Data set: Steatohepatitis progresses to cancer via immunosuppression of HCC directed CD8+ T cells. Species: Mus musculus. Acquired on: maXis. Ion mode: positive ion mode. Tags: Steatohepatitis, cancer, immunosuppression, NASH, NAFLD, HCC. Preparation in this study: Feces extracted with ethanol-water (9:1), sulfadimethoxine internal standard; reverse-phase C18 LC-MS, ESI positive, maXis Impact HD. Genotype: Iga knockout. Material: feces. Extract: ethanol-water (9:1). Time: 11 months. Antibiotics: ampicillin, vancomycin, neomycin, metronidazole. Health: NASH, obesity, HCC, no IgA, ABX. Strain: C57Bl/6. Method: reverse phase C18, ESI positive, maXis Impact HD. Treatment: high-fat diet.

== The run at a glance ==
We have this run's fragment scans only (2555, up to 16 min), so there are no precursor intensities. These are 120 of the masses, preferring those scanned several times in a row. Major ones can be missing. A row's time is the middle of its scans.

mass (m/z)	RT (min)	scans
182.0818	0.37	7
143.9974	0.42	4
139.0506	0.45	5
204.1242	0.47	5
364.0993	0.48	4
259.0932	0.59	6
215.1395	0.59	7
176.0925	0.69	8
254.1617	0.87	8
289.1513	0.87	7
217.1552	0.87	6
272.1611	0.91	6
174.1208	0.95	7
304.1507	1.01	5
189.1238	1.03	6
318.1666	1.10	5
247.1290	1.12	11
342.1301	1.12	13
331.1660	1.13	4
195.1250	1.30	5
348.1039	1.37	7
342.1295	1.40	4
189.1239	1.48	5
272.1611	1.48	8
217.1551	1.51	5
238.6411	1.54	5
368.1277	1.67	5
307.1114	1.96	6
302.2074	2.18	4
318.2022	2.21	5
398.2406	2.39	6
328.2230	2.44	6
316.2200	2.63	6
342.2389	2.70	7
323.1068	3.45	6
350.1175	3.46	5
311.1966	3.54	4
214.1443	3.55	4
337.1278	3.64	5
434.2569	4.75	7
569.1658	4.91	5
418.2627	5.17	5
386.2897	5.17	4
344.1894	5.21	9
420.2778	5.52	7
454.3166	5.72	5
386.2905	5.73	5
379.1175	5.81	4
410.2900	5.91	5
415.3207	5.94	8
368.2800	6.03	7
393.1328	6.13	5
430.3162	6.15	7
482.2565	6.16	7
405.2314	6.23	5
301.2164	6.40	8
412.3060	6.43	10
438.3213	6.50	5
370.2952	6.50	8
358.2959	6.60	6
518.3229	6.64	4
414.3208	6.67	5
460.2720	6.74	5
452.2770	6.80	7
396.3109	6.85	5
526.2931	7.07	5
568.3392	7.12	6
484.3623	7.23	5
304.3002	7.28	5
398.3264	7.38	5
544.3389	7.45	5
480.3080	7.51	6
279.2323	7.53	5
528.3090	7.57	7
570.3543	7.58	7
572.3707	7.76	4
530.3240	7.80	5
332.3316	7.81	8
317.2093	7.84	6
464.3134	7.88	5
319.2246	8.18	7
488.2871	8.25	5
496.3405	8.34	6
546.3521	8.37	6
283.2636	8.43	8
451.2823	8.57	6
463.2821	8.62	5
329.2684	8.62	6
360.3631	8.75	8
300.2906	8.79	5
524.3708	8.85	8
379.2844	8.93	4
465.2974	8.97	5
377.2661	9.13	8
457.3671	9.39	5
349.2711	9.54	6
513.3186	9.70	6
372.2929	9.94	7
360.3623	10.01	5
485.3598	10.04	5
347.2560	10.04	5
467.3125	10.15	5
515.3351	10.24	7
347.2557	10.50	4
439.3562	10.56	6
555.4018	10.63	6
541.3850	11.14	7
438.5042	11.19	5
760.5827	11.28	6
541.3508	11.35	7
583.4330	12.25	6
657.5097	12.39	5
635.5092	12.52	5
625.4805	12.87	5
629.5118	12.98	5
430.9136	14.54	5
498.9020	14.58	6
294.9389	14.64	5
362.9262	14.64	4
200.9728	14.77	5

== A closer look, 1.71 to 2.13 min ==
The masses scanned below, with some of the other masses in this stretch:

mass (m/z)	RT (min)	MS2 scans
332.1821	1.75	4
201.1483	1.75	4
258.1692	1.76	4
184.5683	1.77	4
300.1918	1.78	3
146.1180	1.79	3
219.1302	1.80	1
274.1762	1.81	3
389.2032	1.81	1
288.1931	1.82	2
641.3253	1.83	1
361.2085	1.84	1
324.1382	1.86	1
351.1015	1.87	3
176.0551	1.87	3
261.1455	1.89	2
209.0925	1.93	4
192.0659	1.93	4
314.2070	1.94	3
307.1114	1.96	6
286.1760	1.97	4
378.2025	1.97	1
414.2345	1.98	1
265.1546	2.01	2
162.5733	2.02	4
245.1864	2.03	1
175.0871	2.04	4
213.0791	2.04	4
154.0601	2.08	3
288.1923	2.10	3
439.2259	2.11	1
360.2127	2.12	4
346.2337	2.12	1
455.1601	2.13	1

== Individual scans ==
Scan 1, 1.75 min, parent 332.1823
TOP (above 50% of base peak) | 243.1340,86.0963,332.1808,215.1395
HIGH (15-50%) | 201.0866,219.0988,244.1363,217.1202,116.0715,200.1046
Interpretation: Ion C14H26N3O6+, likely [M+H]+ of C14H25N3O6; structure open.
Peak assignments: 86.0963: C5H12N+; 116.0715: C5H10NO2+; 201.0866: C8H13N2O4+; 215.1395: C10H19N2O3+; 217.1202: C9H17N2O4+; 219.0988: C8H15N2O5+; 243.1340: C11H19N2O4+; 332.1808: C14H26N3O6+ (precursor)

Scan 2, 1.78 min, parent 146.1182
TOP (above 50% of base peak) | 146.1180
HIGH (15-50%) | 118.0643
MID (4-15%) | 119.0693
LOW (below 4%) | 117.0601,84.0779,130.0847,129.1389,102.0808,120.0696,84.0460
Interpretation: Best ion formula, uncertain: C7H16NO2+.

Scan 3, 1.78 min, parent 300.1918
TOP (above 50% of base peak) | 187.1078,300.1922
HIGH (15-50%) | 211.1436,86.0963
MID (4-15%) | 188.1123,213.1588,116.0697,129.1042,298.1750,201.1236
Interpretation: Ion C14H26N3O4+, likely [M+H]+ of C14H25N3O4; structure open.
Peak assignments: 86.0963: C5H12N+; 116.0697: C5H10NO2+; 187.1078: C8H15N2O3+; 201.1236: C9H17N2O3+; 211.1436: C11H19N2O2+; 213.1588: C11H21N2O2+; 300.1922: C14H26N3O4+ (precursor)
Structure candidates for C14H25N3O4 [M+H]+, most likely first: Ile-Pro-Ala, CCC(C)C(N)C(=O)N1CCCC1C(=O)NC(C)C(=O)O 14%; Leu-Pro-Ala, CC(C)CC(N)C(=O)N1CCCC1C(=O)NC(C)C(=O)O 10%; other 76%

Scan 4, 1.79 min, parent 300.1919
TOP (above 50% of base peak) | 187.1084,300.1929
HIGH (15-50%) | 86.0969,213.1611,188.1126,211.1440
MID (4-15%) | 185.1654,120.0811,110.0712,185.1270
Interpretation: Ion C14H26N3O4+, likely [M+H]+ of C14H25N3O4; structure open.
Peak assignments: 86.0969: C5H12N+; 110.0712: C5H8N3+; 120.0811: C8H10N+; 185.1270: C9H17N2O2+; 185.1654: C10H21N2O+; 187.1084: C8H15N2O3+; 211.1440: C11H19N2O2+; 213.1611: C11H21N2O2+; 300.1929: C14H26N3O4+ (precursor)
Structure candidates for C14H25N3O4 [M+H]+, most likely first: Ile-Pro-Ala, CCC(C)C(N)C(=O)N1CCCC1C(=O)NC(C)C(=O)O 14%; Leu-Pro-Ala, CC(C)CC(N)C(=O)N1CCCC1C(=O)NC(C)C(=O)O 10%; other 76%

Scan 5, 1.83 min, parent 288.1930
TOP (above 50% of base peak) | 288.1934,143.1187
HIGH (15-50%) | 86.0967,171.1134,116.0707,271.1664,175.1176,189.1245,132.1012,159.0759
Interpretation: Ion C13H26N3O4+, likely [M+H]+ of C13H25N3O4; structure open.
Peak assignments: 86.0967: C5H12N+; 116.0707: C5H10NO2+; 132.1012: C6H14NO2+; 143.1187: C7H15N2O+; 159.0759: C6H11N2O3+; 171.1134: C8H15N2O2+; 189.1245: C8H17N2O3+; 271.1664: C13H23N2O4+; 288.1934: C13H26N3O4+ (precursor)
Structure candidates for C13H25N3O4 [M+H]+, most likely first: Gly-Leu-Val, CC(C)CC(NC(=O)CN)C(=O)NC(C(=O)O)C(C)C 6%; Gly-Ile-Val, CCC(C)C(NC(=O)CN)C(=O)NC(C(=O)O)C(C)C 4%; other 90%

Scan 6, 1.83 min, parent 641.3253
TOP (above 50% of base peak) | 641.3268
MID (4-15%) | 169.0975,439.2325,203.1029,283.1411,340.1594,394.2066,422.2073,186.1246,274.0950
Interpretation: Ion C27H45N8O10+, likely [M+H]+ of C27H44N8O10; structure open.
Peak assignments: 169.0975: C8H13N2O2+; 186.1246: C8H16N3O2+; 274.0950: C12H12N5O3+; 641.3268: C27H45N8O10+ (precursor)

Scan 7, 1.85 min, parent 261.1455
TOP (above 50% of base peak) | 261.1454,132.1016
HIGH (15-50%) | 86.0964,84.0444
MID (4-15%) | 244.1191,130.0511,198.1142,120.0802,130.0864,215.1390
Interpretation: Level 3: C11H20N2O5 | [M+H]+ | gamma-Glutamylleucine or isomer | CC(C)CC(NC(=O)CCC(N)C(=O)O)C(=O)O.
Peak assignments: 84.0444: C4H6NO+; 86.0964: C5H12N+; 130.0511: C5H8NO3+; 132.1016: C6H14NO2+; 198.1142: C10H16NO3+; 244.1191: C11H18NO5+; 261.1454: C11H21N2O5+ (precursor)

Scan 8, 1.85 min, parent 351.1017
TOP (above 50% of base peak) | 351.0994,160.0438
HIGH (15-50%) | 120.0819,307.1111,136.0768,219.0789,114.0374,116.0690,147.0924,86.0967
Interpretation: Ion C16H19N2O5S+, likely [M+H]+ of C16H18N2O5S; structure open.
Peak assignments: 86.0967: C5H12N+; 114.0374: C5H8NS+; 120.0819: C8H10N+; 136.0768: C8H10NO+; 147.0924: C9H11N2+; 160.0438: C6H10NO2S+; 219.0789: C8H15N2O3S+; 307.1111: C15H19N2O3S+; 351.0994: C16H19N2O5S+ (precursor)
Structure candidates for C16H18N2O5S [M+H]+, most likely first: CC1(C)SC2C(NC(=O)C(O)c3ccccc3)C(=O)N2C1C(=O)O 10%; other 90%

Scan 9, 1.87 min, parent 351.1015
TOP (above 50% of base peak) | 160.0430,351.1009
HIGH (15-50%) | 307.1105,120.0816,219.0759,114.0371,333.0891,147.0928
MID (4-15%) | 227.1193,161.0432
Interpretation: Ion C16H19N2O5S+, likely [M+H]+ of C16H18N2O5S; structure open.
Peak assignments: 114.0371: C5H8NS+; 120.0816: C8H10N+; 147.0928: C9H11N2+; 160.0430: C6H10NO2S+; 219.0759: C11H11N2O3+; 227.1193: C14H15N2O+; 307.1105: C15H19N2O3S+; 333.0891: C16H17N2O4S+; 351.1009: C16H19N2O5S+ (precursor)
Structure candidates for C16H18N2O5S [M+H]+, most likely first: CC1(C)SC2C(NC(=O)C(O)c3ccccc3)C(=O)N2C1C(=O)O 10%; other 90%

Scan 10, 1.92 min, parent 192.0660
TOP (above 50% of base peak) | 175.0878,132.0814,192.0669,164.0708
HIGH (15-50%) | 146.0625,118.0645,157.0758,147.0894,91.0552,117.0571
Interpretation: Best ion formula, uncertain: C10H10NO3+.
Peak assignments: 91.0552: C7H7+; 118.0645: C8H8N+; 164.0708: C9H10NO2+; 192.0669: C10H10NO3+ (precursor)

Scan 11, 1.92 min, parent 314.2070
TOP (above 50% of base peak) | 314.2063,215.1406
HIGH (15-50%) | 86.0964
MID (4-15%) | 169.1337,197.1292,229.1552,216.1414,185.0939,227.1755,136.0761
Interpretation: Ion C15H28N3O4+, likely [M+H]+ of C15H27N3O4; structure open.
Peak assignments: 86.0964: C5H12N+; 136.0761: C8H10NO+; 169.1337: C9H17N2O+; 185.0939: C8H13N2O3+; 197.1292: C10H17N2O2+; 215.1406: C10H19N2O3+; 227.1755: C12H23N2O2+; 229.1552: C11H21N2O3+; 314.2063: C15H28N3O4+ (precursor)

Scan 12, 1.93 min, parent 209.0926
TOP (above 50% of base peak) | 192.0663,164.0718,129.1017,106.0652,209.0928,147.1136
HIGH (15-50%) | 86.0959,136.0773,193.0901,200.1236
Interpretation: The ion is C10H13N2O3+.
Peak assignments: 106.0652: C7H8N+; 136.0773: C8H10NO+; 164.0718: C9H10NO2+; 192.0663: C10H10NO3+; 209.0928: C10H13N2O3+ (precursor)
Structure candidates for C10H12N2O3 [M+H]+, most likely first: 2-[[(2S)-2-amino-2-phenylacetyl]amino]acetic acid, NC(C(=O)NCC(=O)O)c1ccccc1 13%; other 87%

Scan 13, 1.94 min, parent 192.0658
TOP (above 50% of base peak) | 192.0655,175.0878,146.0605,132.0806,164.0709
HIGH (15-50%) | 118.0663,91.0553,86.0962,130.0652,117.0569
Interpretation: Best ion formula, uncertain: C10H10NO3+.
Peak assignments: 91.0553: C7H7+; 118.0663: C8H8N+; 130.0652: C9H8N+; 146.0605: C9H8NO+; 164.0709: C9H10NO2+; 192.0655: C10H10NO3+ (precursor)

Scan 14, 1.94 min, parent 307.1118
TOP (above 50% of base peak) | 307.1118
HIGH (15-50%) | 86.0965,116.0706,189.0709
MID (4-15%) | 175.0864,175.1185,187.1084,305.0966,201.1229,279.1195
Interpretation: Best ion formula, uncertain: C15H19N2O3S+. This ion alone may not settle the call.
Peak assignments: 86.0965: C5H12N+; 116.0706: C5H10NO2+; 175.0864: C10H11N2O+; 187.1084: C8H15N2O3+; 189.0709: C7H13N2O2S+; 307.1118: C15H19N2O3S+ (precursor)

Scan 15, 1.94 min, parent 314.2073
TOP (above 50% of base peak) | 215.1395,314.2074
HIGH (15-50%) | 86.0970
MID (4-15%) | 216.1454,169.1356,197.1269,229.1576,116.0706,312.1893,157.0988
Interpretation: Ion C15H28N3O4+, likely [M+H]+ of C15H27N3O4; structure open.
Peak assignments: 86.0970: C5H12N+; 116.0706: C5H10NO2+; 157.0988: C7H13N2O2+; 197.1269: C10H17N2O2+; 215.1395: C10H19N2O3+; 314.2074: C15H28N3O4+ (precursor)

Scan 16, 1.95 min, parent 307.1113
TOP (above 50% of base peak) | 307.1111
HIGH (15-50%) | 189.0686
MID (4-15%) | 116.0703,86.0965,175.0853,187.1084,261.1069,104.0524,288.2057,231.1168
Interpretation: Ion C15H19N2O3S+, likely [M+H]+ of C15H18N2O3S; structure open. This scan alone may not settle the call.
Peak assignments: 86.0965: C5H12N+; 104.0524: C4H10NS+; 116.0703: C5H10NO2+; 175.0853: C10H11N2O+; 187.1084: C8H15N2O3+; 189.0686: C7H13N2O2S+; 261.1069: C14H17N2OS+; 307.1111: C15H19N2O3S+ (precursor)

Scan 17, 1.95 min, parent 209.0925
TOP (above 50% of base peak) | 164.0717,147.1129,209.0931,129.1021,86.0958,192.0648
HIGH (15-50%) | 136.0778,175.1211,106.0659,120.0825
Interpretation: The ion is C10H13N2O3+.

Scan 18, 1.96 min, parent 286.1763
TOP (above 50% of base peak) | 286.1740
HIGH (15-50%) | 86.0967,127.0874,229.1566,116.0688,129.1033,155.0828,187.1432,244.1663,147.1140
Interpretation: Ion C13H24N3O4+, likely [M+H]+ of C13H23N3O4; structure open.
Peak assignments: 86.0967: C5H12N+; 127.0874: C6H11N2O+; 129.1033: C6H13N2O+; 147.1140: C6H15N2O2+; 155.0828: C7H11N2O2+; 187.1432: C9H19N2O2+; 229.1566: C11H21N2O3+; 244.1663: C11H22N3O3+; 286.1740: C13H24N3O4+ (precursor)
Structure candidates for C13H23N3O4 [M+H]+, most likely first: CC(C)CC(N)C(=O)NCC(=O)N1CCCC1C(=O)O 6%; Gly-Leu-Pro, CC(C)CC(NC(=O)CN)C(=O)N1CCCC1C(=O)O 4%; other 90%

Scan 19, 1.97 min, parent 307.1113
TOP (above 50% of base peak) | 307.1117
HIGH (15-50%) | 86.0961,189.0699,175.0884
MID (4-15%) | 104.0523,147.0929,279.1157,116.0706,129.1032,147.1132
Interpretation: Losses from the precursor: CO to 279.1157. Ranked ion formulas (unconfirmed): C15H19N2O3S+, score 0.85. Top candidate: [M+H]+ of C15H18N2O3S. If C15H19N2O3S+: assigned product ions: 279.1157 C14H19N2O2S+, 189.0699 C7H13N2O2S+, 175.0884 C10H11N2O+, 147.0929 C9H11N2+, 129.1032 C6H13N2O+, 116.0706 C5H10NO2+, 104.0523 C4H10NS+, 86.0961 C5H12N+. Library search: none.

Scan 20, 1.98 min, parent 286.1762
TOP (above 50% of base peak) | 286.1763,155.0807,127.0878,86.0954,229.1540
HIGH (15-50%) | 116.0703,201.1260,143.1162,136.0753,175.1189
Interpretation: Best ion formula, uncertain: C13H24N3O4+.
Peak assignments: 86.0954: C5H12N+; 116.0703: C5H10NO2+; 127.0878: C6H11N2O+; 136.0753: C8H10NO+; 155.0807: C7H11N2O2+; 229.1540: C11H21N2O3+; 286.1763: C13H24N3O4+ (precursor)
Structure candidates for C13H23N3O4 [M+H]+, most likely first: Gly-Pro-Leu, CC(C)CC(NC(=O)C1CCCN1C(=O)CN)C(=O)O 7%; Pro-Gly-Ile, CCC(C)C(NC(=O)CNC(=O)C1CCCN1)C(=O)O 6%; CC=C(NC(=O)C(C)N)C(=O)NC(CC(C)C)C(=O)O (in silico) 3%; other 84%

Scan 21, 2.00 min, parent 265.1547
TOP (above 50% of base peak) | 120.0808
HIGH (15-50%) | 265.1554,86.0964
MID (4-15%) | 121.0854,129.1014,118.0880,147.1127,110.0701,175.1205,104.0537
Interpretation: Likely Phenylalanylvaline, CC(C)C(NC(=O)C(N)Cc1ccccc1)C(=O)O or a close isomer (C14H20N2O3, [M+H]+).
Peak assignments: 86.0964: C5H12N+; 120.0808: C8H10N+; 129.1014: C6H13N2O+; 147.1127: C6H15N2O2+; 265.1554: C14H21N2O3+ (precursor)

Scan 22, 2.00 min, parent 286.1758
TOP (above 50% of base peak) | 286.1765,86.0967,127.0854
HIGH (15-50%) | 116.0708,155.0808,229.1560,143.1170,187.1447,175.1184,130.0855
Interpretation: Ion C13H24N3O4+, likely [M+H]+ of C13H23N3O4; structure open. This scan alone may not settle the call.
Peak assignments: 86.0967: C5H12N+; 116.0708: C5H10NO2+; 127.0854: C6H11N2O+; 130.0855: C6H12NO2+; 143.1170: C7H15N2O+; 155.0808: C7H11N2O2+; 187.1447: C9H19N2O2+; 229.1560: C11H21N2O3+; 286.1765: C13H24N3O4+ (precursor)

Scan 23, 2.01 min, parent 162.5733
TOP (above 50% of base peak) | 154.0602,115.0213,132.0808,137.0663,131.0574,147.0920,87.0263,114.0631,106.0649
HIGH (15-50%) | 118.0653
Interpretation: No confident formula. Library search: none.

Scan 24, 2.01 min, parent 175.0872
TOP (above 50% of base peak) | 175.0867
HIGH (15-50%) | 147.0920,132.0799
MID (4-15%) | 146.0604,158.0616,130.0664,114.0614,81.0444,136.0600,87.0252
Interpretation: The ion is C10H11N2O+.
Peak assignments: 81.0444: C4H5N2+; 130.0664: C9H8N+; 132.0799: C9H10N+; 146.0604: C9H8NO+; 147.0920: C9H11N2+; 158.0616: C10H8NO+; 175.0867: C10H11N2O+ (precursor)

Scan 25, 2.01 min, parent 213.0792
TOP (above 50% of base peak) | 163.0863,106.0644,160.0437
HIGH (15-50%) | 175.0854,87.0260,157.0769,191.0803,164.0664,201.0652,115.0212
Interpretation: No confident formula. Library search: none.

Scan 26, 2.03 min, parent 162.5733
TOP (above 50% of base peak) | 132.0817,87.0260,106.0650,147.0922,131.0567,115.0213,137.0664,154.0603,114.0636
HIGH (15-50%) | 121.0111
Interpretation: No confident formula. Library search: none.

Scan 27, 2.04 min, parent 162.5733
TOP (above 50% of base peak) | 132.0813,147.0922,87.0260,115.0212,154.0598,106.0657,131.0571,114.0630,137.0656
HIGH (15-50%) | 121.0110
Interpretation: No confident formula. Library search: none.

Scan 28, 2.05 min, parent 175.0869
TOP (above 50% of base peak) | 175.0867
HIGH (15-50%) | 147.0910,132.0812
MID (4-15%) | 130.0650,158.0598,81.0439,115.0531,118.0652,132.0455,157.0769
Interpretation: The ion is C10H11N2O+.
Peak assignments: 81.0439: C4H5N2+; 115.0531: C9H7+; 118.0652: C8H8N+; 130.0650: C9H8N+; 132.0455: C8H6NO+; 132.0812: C9H10N+; 147.0910: C9H11N2+; 157.0769: C10H9N2+; 158.0598: C10H8NO+; 175.0867: C10H11N2O+ (precursor)

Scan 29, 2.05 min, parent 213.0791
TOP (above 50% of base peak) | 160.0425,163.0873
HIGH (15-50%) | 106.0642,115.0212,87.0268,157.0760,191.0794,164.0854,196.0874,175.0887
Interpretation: No confident formula. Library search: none.

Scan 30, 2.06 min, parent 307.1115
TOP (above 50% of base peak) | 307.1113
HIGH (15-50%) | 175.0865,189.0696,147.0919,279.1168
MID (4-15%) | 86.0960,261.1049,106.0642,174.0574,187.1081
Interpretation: Ion C15H19N2O3S+, likely [M+H]+ of C15H18N2O3S; structure open.
Peak assignments: 86.0960: C5H12N+; 106.0642: C7H8N+; 147.0919: C9H11N2+; 174.0574: C7H12NO2S+; 175.0865: C10H11N2O+; 187.1081: C8H15N2O3+; 189.0696: C7H13N2O2S+; 261.1049: C14H17N2OS+; 279.1168: C14H19N2O2S+; 307.1113: C15H19N2O3S+ (precursor)

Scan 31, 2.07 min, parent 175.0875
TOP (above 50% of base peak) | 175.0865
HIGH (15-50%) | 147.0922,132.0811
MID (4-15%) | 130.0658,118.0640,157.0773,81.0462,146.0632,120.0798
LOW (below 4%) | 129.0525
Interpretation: The ion is C10H11N2O+.
Peak assignments: 81.0462: C4H5N2+; 118.0640: C8H8N+; 120.0798: C8H10N+; 130.0658: C9H8N+; 132.0811: C9H10N+; 147.0922: C9H11N2+; 157.0773: C10H9N2+; 175.0865: C10H11N2O+ (precursor)

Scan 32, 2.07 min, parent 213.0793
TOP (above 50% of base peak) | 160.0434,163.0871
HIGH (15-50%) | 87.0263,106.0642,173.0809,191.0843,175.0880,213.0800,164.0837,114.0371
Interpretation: No confident formula. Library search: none.

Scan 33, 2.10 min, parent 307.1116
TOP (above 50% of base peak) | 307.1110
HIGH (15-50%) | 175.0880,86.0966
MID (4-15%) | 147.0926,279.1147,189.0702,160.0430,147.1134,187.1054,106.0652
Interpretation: Ion C15H19N2O3S+, likely [M+H]+ of C15H18N2O3S; structure open. This scan alone may not settle the call.
Peak assignments: 86.0966: C5H12N+; 106.0652: C7H8N+; 147.0926: C9H11N2+; 160.0430: C6H10NO2S+; 175.0880: C10H11N2O+; 189.0702: C7H13N2O2S+; 279.1147: C14H19N2O2S+; 307.1110: C15H19N2O3S+ (precursor)

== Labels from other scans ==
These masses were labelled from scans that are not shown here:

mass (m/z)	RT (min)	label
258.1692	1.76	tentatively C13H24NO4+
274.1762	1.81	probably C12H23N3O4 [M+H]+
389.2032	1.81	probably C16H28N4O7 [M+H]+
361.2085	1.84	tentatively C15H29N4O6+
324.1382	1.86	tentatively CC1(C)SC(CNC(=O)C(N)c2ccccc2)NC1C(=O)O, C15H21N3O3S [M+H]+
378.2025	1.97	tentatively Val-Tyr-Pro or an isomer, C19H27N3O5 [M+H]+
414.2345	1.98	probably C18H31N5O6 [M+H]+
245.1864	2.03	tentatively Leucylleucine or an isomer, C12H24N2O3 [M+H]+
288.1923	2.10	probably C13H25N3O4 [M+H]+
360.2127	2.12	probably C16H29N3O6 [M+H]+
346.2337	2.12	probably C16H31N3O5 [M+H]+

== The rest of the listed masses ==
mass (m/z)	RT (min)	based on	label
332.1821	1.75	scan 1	probably C14H25N3O6 [M+H]+
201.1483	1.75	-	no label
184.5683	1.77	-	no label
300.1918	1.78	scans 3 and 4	probably C14H25N3O4 [M+H]+
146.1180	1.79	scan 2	tentatively C7H16NO2+
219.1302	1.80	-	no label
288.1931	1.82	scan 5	probably C13H25N3O4 [M+H]+
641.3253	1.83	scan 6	probably C27H44N8O10 [M+H]+
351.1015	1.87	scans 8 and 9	probably C16H18N2O5S [M+H]+
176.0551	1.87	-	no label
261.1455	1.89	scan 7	tentatively gamma-Glutamylleucine or an isomer, C11H20N2O5 [M+H]+
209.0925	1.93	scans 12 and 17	C10H13N2O3+
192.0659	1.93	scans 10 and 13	tentatively C10H10NO3+
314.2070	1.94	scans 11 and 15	probably C15H27N3O4 [M+H]+
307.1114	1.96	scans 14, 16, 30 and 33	probably C15H18N2O3S [M+H]+
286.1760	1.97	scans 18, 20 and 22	probably C13H23N3O4 [M+H]+
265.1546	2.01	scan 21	likely Phenylalanylvaline or an isomer, C14H20N2O3 [M+H]+
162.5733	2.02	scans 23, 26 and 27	no label
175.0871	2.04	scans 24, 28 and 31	C10H11N2O+
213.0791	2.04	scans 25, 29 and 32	no label
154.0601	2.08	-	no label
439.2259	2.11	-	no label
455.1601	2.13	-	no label